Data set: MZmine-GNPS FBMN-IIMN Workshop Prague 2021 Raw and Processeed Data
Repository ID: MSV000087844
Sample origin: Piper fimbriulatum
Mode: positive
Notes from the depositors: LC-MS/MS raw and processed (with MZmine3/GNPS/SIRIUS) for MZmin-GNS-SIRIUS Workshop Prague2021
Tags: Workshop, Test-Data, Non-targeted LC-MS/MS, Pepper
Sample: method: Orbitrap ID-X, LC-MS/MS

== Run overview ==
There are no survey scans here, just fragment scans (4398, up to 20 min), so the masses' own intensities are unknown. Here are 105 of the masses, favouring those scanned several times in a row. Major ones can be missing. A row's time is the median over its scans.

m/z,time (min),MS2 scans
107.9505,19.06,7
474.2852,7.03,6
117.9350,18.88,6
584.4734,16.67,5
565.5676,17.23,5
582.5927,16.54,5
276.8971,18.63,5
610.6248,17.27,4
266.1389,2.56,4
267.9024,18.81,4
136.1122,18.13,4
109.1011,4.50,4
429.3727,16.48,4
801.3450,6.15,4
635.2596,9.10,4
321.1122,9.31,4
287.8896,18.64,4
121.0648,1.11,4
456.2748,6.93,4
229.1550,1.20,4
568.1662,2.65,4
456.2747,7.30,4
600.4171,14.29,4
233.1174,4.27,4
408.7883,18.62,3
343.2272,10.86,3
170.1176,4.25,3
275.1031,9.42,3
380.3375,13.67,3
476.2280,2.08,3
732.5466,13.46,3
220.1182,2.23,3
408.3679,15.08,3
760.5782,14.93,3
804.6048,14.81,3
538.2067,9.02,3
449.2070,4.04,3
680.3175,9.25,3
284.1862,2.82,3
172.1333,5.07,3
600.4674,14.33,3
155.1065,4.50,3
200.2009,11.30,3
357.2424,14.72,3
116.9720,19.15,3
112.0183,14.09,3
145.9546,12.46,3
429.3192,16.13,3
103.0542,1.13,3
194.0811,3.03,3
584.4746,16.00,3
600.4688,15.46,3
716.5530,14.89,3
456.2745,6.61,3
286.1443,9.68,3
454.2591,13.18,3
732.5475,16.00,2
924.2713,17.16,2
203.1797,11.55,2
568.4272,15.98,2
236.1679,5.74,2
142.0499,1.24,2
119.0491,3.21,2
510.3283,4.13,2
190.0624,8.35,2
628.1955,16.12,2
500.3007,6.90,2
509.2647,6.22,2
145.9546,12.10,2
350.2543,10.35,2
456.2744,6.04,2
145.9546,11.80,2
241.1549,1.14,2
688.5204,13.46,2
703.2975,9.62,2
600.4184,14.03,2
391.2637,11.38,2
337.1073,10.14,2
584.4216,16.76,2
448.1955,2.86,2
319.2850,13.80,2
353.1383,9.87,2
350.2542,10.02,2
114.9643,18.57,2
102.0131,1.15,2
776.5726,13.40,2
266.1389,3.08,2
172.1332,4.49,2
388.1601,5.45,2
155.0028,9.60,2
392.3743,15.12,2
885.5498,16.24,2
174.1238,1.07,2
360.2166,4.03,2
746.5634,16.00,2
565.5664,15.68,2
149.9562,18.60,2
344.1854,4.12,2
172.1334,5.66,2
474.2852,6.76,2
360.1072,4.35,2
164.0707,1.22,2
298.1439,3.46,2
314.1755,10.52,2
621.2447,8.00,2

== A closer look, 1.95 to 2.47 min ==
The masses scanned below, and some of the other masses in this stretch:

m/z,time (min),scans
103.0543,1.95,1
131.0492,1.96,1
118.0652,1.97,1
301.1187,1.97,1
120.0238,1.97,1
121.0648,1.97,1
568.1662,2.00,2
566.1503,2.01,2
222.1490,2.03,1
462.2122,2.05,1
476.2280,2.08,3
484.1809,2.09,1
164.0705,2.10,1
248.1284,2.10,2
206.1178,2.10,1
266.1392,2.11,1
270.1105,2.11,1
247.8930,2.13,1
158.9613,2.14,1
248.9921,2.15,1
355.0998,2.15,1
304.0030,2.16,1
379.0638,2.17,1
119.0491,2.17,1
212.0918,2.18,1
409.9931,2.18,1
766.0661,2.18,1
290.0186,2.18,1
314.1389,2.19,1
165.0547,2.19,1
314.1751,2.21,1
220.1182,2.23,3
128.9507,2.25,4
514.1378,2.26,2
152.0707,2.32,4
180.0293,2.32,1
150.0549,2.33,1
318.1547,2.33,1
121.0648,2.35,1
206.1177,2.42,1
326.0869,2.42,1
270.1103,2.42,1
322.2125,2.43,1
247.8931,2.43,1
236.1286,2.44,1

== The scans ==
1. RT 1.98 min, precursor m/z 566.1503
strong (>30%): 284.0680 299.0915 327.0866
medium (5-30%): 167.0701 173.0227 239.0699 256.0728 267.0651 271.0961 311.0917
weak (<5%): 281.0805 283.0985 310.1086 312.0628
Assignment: Ranked ion formulas (unconfirmed): C25H28NO14+, score 0.88. Under C25H28NO14+: peaks explained: 327.0866 C18H15O6+, 311.0917 C18H15O5+, 299.0915 C17H15O5+, 281.0805 C17H13O4+, 271.0961 C16H15O4+, 267.0651 C16H11O4+, 239.0699 C15H11O3+, 167.0701 C9H11O3+.

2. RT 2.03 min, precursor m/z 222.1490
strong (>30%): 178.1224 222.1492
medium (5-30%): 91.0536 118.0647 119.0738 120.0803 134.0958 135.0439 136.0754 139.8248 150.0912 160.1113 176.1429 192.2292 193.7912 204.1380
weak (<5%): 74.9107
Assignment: The ion is C13H20NO2+. Confidence 0.99.
Peak formulas, by exact mass:
  m/z 91.0536 C7H7+
  m/z 118.0647 C8H8N+
  m/z 120.0803 C8H10N+
  m/z 134.0958 C9H12N+ (C4H8O2 lost)
  m/z 135.0439 C8H7O2+ (C5H13N lost)
  m/z 136.0754 C8H10NO+ (C5H10O lost)
  m/z 150.0912 C9H12NO+ (C4H8O lost)
  m/z 160.1113 C11H14N+ (C2H6O2 lost)
  m/z 176.1429 C12H18N+ (CH2O2 lost)
  m/z 178.1224 C11H16NO+ (C2H4O lost)
  m/z 204.1380 C13H18NO+ (H2O lost)
  m/z 222.1492 C13H20NO2+ precursor

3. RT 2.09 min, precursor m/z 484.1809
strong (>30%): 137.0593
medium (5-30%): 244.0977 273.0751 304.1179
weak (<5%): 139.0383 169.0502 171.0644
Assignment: C22H30NO11+; most likely C22H29NO11 as [M+H]+. No structure assigned. Confidence 0.85.
Peak formulas, by exact mass:
  m/z 137.0593 C8H9O2+
  m/z 171.0644 C8H11O4+
  m/z 273.0751 C15H13O5+
  m/z 304.1179 C16H18NO5+

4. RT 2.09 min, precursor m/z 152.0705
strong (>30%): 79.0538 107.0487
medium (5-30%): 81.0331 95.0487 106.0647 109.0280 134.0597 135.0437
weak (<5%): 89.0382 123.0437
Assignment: The ion is C8H10NO2+. Confidence 1.00.
Peak formulas, by exact mass:
  m/z 79.0538 C6H7+ (C2H3NO2 lost)
  m/z 81.0331 C5H5O+ (C3H5NO lost)
  m/z 95.0487 C6H7O+ (C2H3NO lost)
  m/z 106.0647 C7H8N+ (CH2O2 lost)
  m/z 107.0487 C7H7O+ (CH3NO lost)
  m/z 109.0280 C6H5O2+ (C2H5N lost)
  m/z 134.0597 C8H8NO+ (H2O lost)
  m/z 135.0437 C8H7O2+ (NH3 lost)
Possible structures for C8H11NO3 [M+H-H2O]+ (probability):
  Norepinephrine, NCC(O)c1ccc(O)c(O)c1: 0.38
  2-(2-amino-1-hydroxyethyl)benzene-1,4-diol, NCC(O)c1cc(O)ccc1O: 0.03
  something else: 0.59

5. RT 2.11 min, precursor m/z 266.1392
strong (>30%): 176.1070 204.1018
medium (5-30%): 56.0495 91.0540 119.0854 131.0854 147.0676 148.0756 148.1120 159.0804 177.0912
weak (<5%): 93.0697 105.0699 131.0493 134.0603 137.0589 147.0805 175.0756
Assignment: The ion is C14H20NO4+. Confidence 0.96.
Peak formulas, by exact mass:
  m/z 56.0495 C3H6N+
  m/z 91.0540 C7H7+
  m/z 93.0697 C7H9+
  m/z 119.0854 C9H11+
  m/z 131.0854 C10H11+
  m/z 147.0805 C10H11O+
  m/z 148.0756 C9H10NO+
  m/z 148.1120 C10H14N+
  m/z 159.0804 C11H11O+
  m/z 176.1070 C11H14NO+ (C3H6O3 lost)
  m/z 177.0912 C11H13O2+ (C3H7NO2 lost)
  m/z 204.1018 C12H14NO2+ (C2H6O2 lost)

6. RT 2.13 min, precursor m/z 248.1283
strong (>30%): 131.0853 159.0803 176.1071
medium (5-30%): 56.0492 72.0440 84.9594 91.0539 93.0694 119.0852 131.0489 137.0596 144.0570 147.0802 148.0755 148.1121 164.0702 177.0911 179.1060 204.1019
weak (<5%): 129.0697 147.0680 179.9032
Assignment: C14H18NO3+; most likely C14H17NO3 as [M+H]+. No structure assigned. Confidence 0.71.
Peak formulas, by exact mass:
  m/z 56.0492 C3H6N+
  m/z 72.0440 C3H6NO+
  m/z 91.0539 C7H7+
  m/z 93.0694 C7H9+
  m/z 119.0852 C9H11+
  m/z 129.0697 C10H9+
  m/z 131.0489 C9H7O+
  m/z 131.0853 C10H11+
  m/z 137.0596 C8H9O2+
  m/z 147.0802 C10H11O+
  m/z 148.0755 C9H10NO+
  m/z 148.1121 C10H14N+
  m/z 159.0803 C11H11O+ (C3H7NO2 lost)
  m/z 164.0702 C9H10NO2+ (C5H8O lost)
  m/z 176.1071 C11H14NO+ (C3H4O2 lost)
  m/z 177.0911 C11H13O2+ (C3H5NO lost)
  m/z 179.1060 C11H15O2+ (C3H3NO lost)
  m/z 204.1019 C12H14NO2+ (C2H4O lost)

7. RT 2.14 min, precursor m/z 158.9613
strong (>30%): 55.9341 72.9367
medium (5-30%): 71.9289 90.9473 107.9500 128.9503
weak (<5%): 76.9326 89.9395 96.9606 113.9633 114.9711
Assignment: Likely salt cluster ion. Confidence 0.80.

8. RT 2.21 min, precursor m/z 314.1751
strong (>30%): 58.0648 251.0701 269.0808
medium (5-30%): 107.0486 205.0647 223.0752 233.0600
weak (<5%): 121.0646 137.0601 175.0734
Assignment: The ion is C19H24NO3+. Much of the strong signal is not assigned to this ion.

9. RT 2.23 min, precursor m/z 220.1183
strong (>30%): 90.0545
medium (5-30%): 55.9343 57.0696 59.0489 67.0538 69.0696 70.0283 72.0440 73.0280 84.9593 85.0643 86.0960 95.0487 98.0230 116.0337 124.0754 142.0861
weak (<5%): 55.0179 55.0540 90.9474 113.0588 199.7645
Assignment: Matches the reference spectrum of pantothenic acid. Formula C9H17NO5, ion [M+H]+, structure CC(C)(CO)C(O)C(=O)NCCC(=O)O. Class: Organic oxygen compounds > Organooxygen compounds.
Peak formulas, by exact mass:
  m/z 55.0179 C3H3O+
  m/z 55.0540 C4H7+
  m/z 57.0696 C4H9+
  m/z 59.0489 C3H7O+
  m/z 67.0538 C5H7+
  m/z 69.0696 C5H9+
  m/z 70.0283 C3H4NO+
  m/z 72.0440 C3H6NO+
  m/z 73.0280 C3H5O2+
  m/z 85.0643 C5H9O+
  m/z 86.0960 C5H12N+
  m/z 90.0545 C3H8NO2+
  m/z 95.0487 C6H7O+
  m/z 98.0230 C4H4NO2+
  m/z 113.0588 C6H9O2+
  m/z 116.0337 C4H6NO3+ (piece *C(=O)NCCC(=O)O)
  m/z 124.0754 C7H10NO+
  m/z 142.0861 C7H12NO2+ (C2H6O3 lost)

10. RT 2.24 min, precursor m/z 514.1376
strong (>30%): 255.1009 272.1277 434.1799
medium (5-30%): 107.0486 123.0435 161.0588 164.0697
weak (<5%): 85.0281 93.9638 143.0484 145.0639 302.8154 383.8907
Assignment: C22H28NO11S+; most likely C22H27NO11S as [M+H]+. No structure assigned. Confidence 0.99.
Peak formulas, by exact mass:
  m/z 107.0486 C7H7O+
  m/z 123.0435 C7H7O2+
  m/z 161.0588 C10H9O2+
  m/z 164.0697 C9H10NO2+
  m/z 255.1009 C16H15O3+
  m/z 272.1277 C16H18NO3+
  m/z 434.1799 C22H28NO8+ (SO3 lost)

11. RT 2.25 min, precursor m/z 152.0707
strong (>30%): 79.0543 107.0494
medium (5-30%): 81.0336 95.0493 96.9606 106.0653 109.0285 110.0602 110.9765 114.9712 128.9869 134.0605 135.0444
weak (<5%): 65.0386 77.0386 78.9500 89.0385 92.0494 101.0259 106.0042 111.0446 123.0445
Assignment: The ion is C8H10NO2+. Confidence 1.00.
Peak formulas, by exact mass:
  m/z 77.0386 C6H5+ (C2H5NO2 lost)
  m/z 79.0543 C6H7+ (C2H3NO2 lost)
  m/z 81.0336 C5H5O+ (C3H5NO lost)
  m/z 95.0493 C6H7O+ (C2H3NO lost)
  m/z 106.0653 C7H8N+ (CH2O2 lost)
  m/z 107.0494 C7H7O+ (CH3NO lost)
  m/z 109.0285 C6H5O2+ (C2H5N lost)
  m/z 110.0602 C6H8NO+ (C2H2O lost)
  m/z 111.0446 C6H7O2+ (C2H3N lost)
  m/z 123.0445 C7H7O2+ (CH3N lost)
  m/z 134.0605 C8H8NO+ (H2O lost)
  m/z 135.0444 C8H7O2+ (NH3 lost)

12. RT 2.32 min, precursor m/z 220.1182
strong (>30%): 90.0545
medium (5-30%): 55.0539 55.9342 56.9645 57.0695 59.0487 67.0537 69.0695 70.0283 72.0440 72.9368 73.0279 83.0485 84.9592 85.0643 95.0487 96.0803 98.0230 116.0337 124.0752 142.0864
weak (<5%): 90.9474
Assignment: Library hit: pantothenic acid; C9H17NO5; [M+H]+; CC(C)(CO)C(O)C(=O)NCCC(=O)O. Belongs to Organic oxygen compounds > Organooxygen compounds.
Peak formulas, by exact mass:
  m/z 55.0539 C4H7+
  m/z 57.0695 C4H9+
  m/z 59.0487 C3H7O+
  m/z 67.0537 C5H7+
  m/z 69.0695 C5H9+
  m/z 70.0283 C3H4NO+
  m/z 72.0440 C3H6NO+
  m/z 73.0279 C3H5O2+
  m/z 83.0485 C5H7O+
  m/z 85.0643 C5H9O+
  m/z 90.0545 C3H8NO2+
  m/z 95.0487 C6H7O+
  m/z 96.0803 C6H10N+
  m/z 98.0230 C4H4NO2+
  m/z 116.0337 C4H6NO3+ (piece *C(=O)NCCC(=O)O)
  m/z 124.0752 C7H10NO+
  m/z 142.0864 C7H12NO2+ (C2H6O3 lost)

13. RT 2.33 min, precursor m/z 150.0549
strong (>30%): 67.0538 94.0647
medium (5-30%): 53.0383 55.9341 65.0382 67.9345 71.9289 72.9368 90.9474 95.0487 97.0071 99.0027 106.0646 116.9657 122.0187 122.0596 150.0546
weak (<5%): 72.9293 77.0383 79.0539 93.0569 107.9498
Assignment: The ion is C8H8NO2+. Confidence 1.00. Class: Pyridines and derivatives.
Peak formulas, by exact mass:
  m/z 53.0383 C4H5+ (C4H3NO2 lost)
  m/z 65.0382 C5H5+ (C3H3NO2 lost)
  m/z 67.0538 C5H7+ (C3HNO2 lost)
  m/z 79.0539 C6H7+ (C2HNO2 lost)
  m/z 94.0647 C6H8N+ (C2O2 lost)
  m/z 95.0487 C6H7O+ (C2HNO lost)
  m/z 106.0646 C7H8N+ (CO2 lost)
  m/z 122.0596 C7H8NO+ (CO lost)
  m/z 150.0546 C8H8NO2+ precursor

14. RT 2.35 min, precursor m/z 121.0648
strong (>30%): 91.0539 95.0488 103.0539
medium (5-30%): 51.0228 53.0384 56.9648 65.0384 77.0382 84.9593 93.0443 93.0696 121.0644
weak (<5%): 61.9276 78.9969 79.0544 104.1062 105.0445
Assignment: The ion is C8H9O+. Confidence 1.00.
Peak formulas, by exact mass:
  m/z 51.0228 C4H3+ (C4H6O lost)
  m/z 53.0384 C4H5+ (C4H4O lost)
  m/z 65.0384 C5H5+ (C3H4O lost)
  m/z 77.0382 C6H5+ (C2H4O lost)
  m/z 79.0544 C6H7+ (C2H2O lost)
  m/z 91.0539 C7H7+ (CH2O lost)
  m/z 93.0696 C7H9+ (CO lost)
  m/z 95.0488 C6H7O+ (C2H2 lost)
  m/z 103.0539 C8H7+ (H2O lost)
  m/z 121.0644 C8H9O+ precursor

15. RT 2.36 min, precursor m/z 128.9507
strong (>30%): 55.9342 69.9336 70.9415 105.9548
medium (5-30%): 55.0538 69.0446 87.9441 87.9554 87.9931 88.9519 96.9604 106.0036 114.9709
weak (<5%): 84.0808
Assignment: Likely inorganic or metal-containing ion. Confidence 0.80.

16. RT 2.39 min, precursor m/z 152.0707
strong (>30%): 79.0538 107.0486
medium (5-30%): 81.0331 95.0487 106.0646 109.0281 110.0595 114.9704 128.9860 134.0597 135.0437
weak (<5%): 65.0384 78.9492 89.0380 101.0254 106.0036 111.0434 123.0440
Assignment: The ion is C8H10NO2+. Confidence 1.00.
Peak formulas, by exact mass:
  m/z 79.0538 C6H7+ (C2H3NO2 lost)
  m/z 81.0331 C5H5O+ (C3H5NO lost)
  m/z 95.0487 C6H7O+ (C2H3NO lost)
  m/z 106.0646 C7H8N+ (CH2O2 lost)
  m/z 107.0486 C7H7O+ (CH3NO lost)
  m/z 109.0281 C6H5O2+ (C2H5N lost)
  m/z 110.0595 C6H8NO+ (C2H2O lost)
  m/z 134.0597 C8H8NO+ (H2O lost)
  m/z 135.0437 C8H7O2+ (NH3 lost)

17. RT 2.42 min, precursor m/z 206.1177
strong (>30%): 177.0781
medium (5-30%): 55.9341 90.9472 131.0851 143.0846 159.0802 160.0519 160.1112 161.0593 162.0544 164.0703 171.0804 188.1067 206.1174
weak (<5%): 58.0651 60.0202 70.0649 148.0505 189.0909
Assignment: The ion is C12H16NO2+. Confidence 0.92.
Peak formulas, by exact mass:
  m/z 131.0851 C10H11+ (C2H5NO2 lost)
  m/z 143.0846 C11H11+ (CH5NO2 lost)
  m/z 159.0802 C11H11O+ (CH5NO lost)
  m/z 160.1112 C11H14N+ (CH2O2 lost)
  m/z 161.0593 C10H9O2+ (C2H7N lost)
  m/z 162.0544 C9H8NO2+ (C3H8 lost)
  m/z 164.0703 C9H10NO2+ (C3H6 lost)
  m/z 171.0804 C12H11O+ (H2O + NH3 lost)
  m/z 177.0781 C10H11NO2+•
  m/z 188.1067 C12H14NO+ (H2O lost)
  m/z 189.0909 C12H13O2+ (NH3 lost)
  m/z 206.1174 C12H16NO2+ precursor

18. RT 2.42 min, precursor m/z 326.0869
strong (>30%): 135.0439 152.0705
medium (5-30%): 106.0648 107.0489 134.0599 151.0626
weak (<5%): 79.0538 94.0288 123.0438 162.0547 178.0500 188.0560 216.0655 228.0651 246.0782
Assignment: Tentative composition C14H16NO8+. Confidence 0.79.
Peak formulas, by exact mass:
  m/z 106.0648 C7H8N+
  m/z 107.0489 C7H7O+
  m/z 134.0599 C8H8NO+
  m/z 135.0439 C8H7O2+
  m/z 152.0705 C8H10NO2+

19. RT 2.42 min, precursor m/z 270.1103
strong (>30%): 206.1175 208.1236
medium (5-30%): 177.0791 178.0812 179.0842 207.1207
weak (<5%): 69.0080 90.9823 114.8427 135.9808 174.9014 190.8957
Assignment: The ion is C14H17NNaO3+. Another ion of the same compound would help confirm this.

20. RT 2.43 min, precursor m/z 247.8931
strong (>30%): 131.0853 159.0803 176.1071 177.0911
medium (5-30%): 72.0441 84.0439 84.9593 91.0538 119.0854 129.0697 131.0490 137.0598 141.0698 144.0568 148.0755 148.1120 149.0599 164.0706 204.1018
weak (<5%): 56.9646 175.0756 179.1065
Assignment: No annotation.

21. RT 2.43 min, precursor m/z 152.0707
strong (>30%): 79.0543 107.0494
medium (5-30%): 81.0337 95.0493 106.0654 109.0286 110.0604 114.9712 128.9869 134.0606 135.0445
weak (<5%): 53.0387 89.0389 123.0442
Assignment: The ion is C8H10NO2+. Confidence 1.00. Class: Phenols.
Peak formulas, by exact mass:
  m/z 79.0543 C6H7+ (C2H3NO2 lost)
  m/z 81.0337 C5H5O+ (C3H5NO lost)
  m/z 95.0493 C6H7O+ (C2H3NO lost)
  m/z 106.0654 C7H8N+ (CH2O2 lost)
  m/z 107.0494 C7H7O+ (CH3NO lost)
  m/z 109.0286 C6H5O2+ (C2H5N lost)
  m/z 110.0604 C6H8NO+ (C2H2O lost)
  m/z 134.0606 C8H8NO+ (H2O lost)
  m/z 135.0445 C8H7O2+ (NH3 lost)

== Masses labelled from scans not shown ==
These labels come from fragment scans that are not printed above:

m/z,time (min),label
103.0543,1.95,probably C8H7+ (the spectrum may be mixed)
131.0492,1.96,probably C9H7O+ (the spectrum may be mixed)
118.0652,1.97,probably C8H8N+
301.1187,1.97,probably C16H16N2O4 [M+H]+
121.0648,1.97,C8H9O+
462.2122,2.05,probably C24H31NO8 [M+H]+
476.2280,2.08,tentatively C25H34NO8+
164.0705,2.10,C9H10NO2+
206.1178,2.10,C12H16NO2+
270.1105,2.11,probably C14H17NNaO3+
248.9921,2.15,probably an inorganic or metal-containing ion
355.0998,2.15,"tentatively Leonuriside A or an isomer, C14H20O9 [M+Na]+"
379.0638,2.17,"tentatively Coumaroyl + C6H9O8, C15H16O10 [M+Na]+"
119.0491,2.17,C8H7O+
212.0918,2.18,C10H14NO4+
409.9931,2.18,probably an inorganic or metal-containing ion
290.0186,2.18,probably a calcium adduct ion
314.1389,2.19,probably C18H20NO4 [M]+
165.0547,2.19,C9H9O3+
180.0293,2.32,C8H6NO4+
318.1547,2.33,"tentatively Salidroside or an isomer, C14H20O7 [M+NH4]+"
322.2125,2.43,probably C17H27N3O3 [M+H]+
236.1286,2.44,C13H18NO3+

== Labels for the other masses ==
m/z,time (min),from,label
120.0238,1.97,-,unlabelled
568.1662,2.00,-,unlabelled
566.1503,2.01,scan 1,unlabelled
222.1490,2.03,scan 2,C13H20NO2+
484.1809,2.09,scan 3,probably C22H29NO11 [M+H]+
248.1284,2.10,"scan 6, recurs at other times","probably C14H17NO3 [M+H]+ (perhaps background, or a peak's tail)"
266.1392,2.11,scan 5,C14H20NO4+
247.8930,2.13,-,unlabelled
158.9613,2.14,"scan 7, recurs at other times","probably a salt cluster ion (perhaps background, or a peak's tail)"
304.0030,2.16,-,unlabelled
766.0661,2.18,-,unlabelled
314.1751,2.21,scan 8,probably C19H24NO3+ (the spectrum may be mixed)
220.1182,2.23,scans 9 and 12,"putatively pantothenic acid, C9H17NO5 [M+H]+"
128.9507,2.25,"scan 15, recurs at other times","probably an inorganic or metal-containing ion (perhaps background, or a peak's tail)"
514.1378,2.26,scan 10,probably C22H27NO11S [M+H]+
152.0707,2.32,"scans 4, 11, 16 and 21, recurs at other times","C8H10NO2+ (perhaps background, or a peak's tail)"
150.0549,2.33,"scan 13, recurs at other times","C8H8NO2+ (perhaps background, or a peak's tail)"
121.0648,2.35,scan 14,C8H9O+
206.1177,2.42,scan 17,C12H16NO2+
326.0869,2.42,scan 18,tentatively C14H16NO8+
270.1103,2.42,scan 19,probably C14H17NNaO3+
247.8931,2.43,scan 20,unlabelled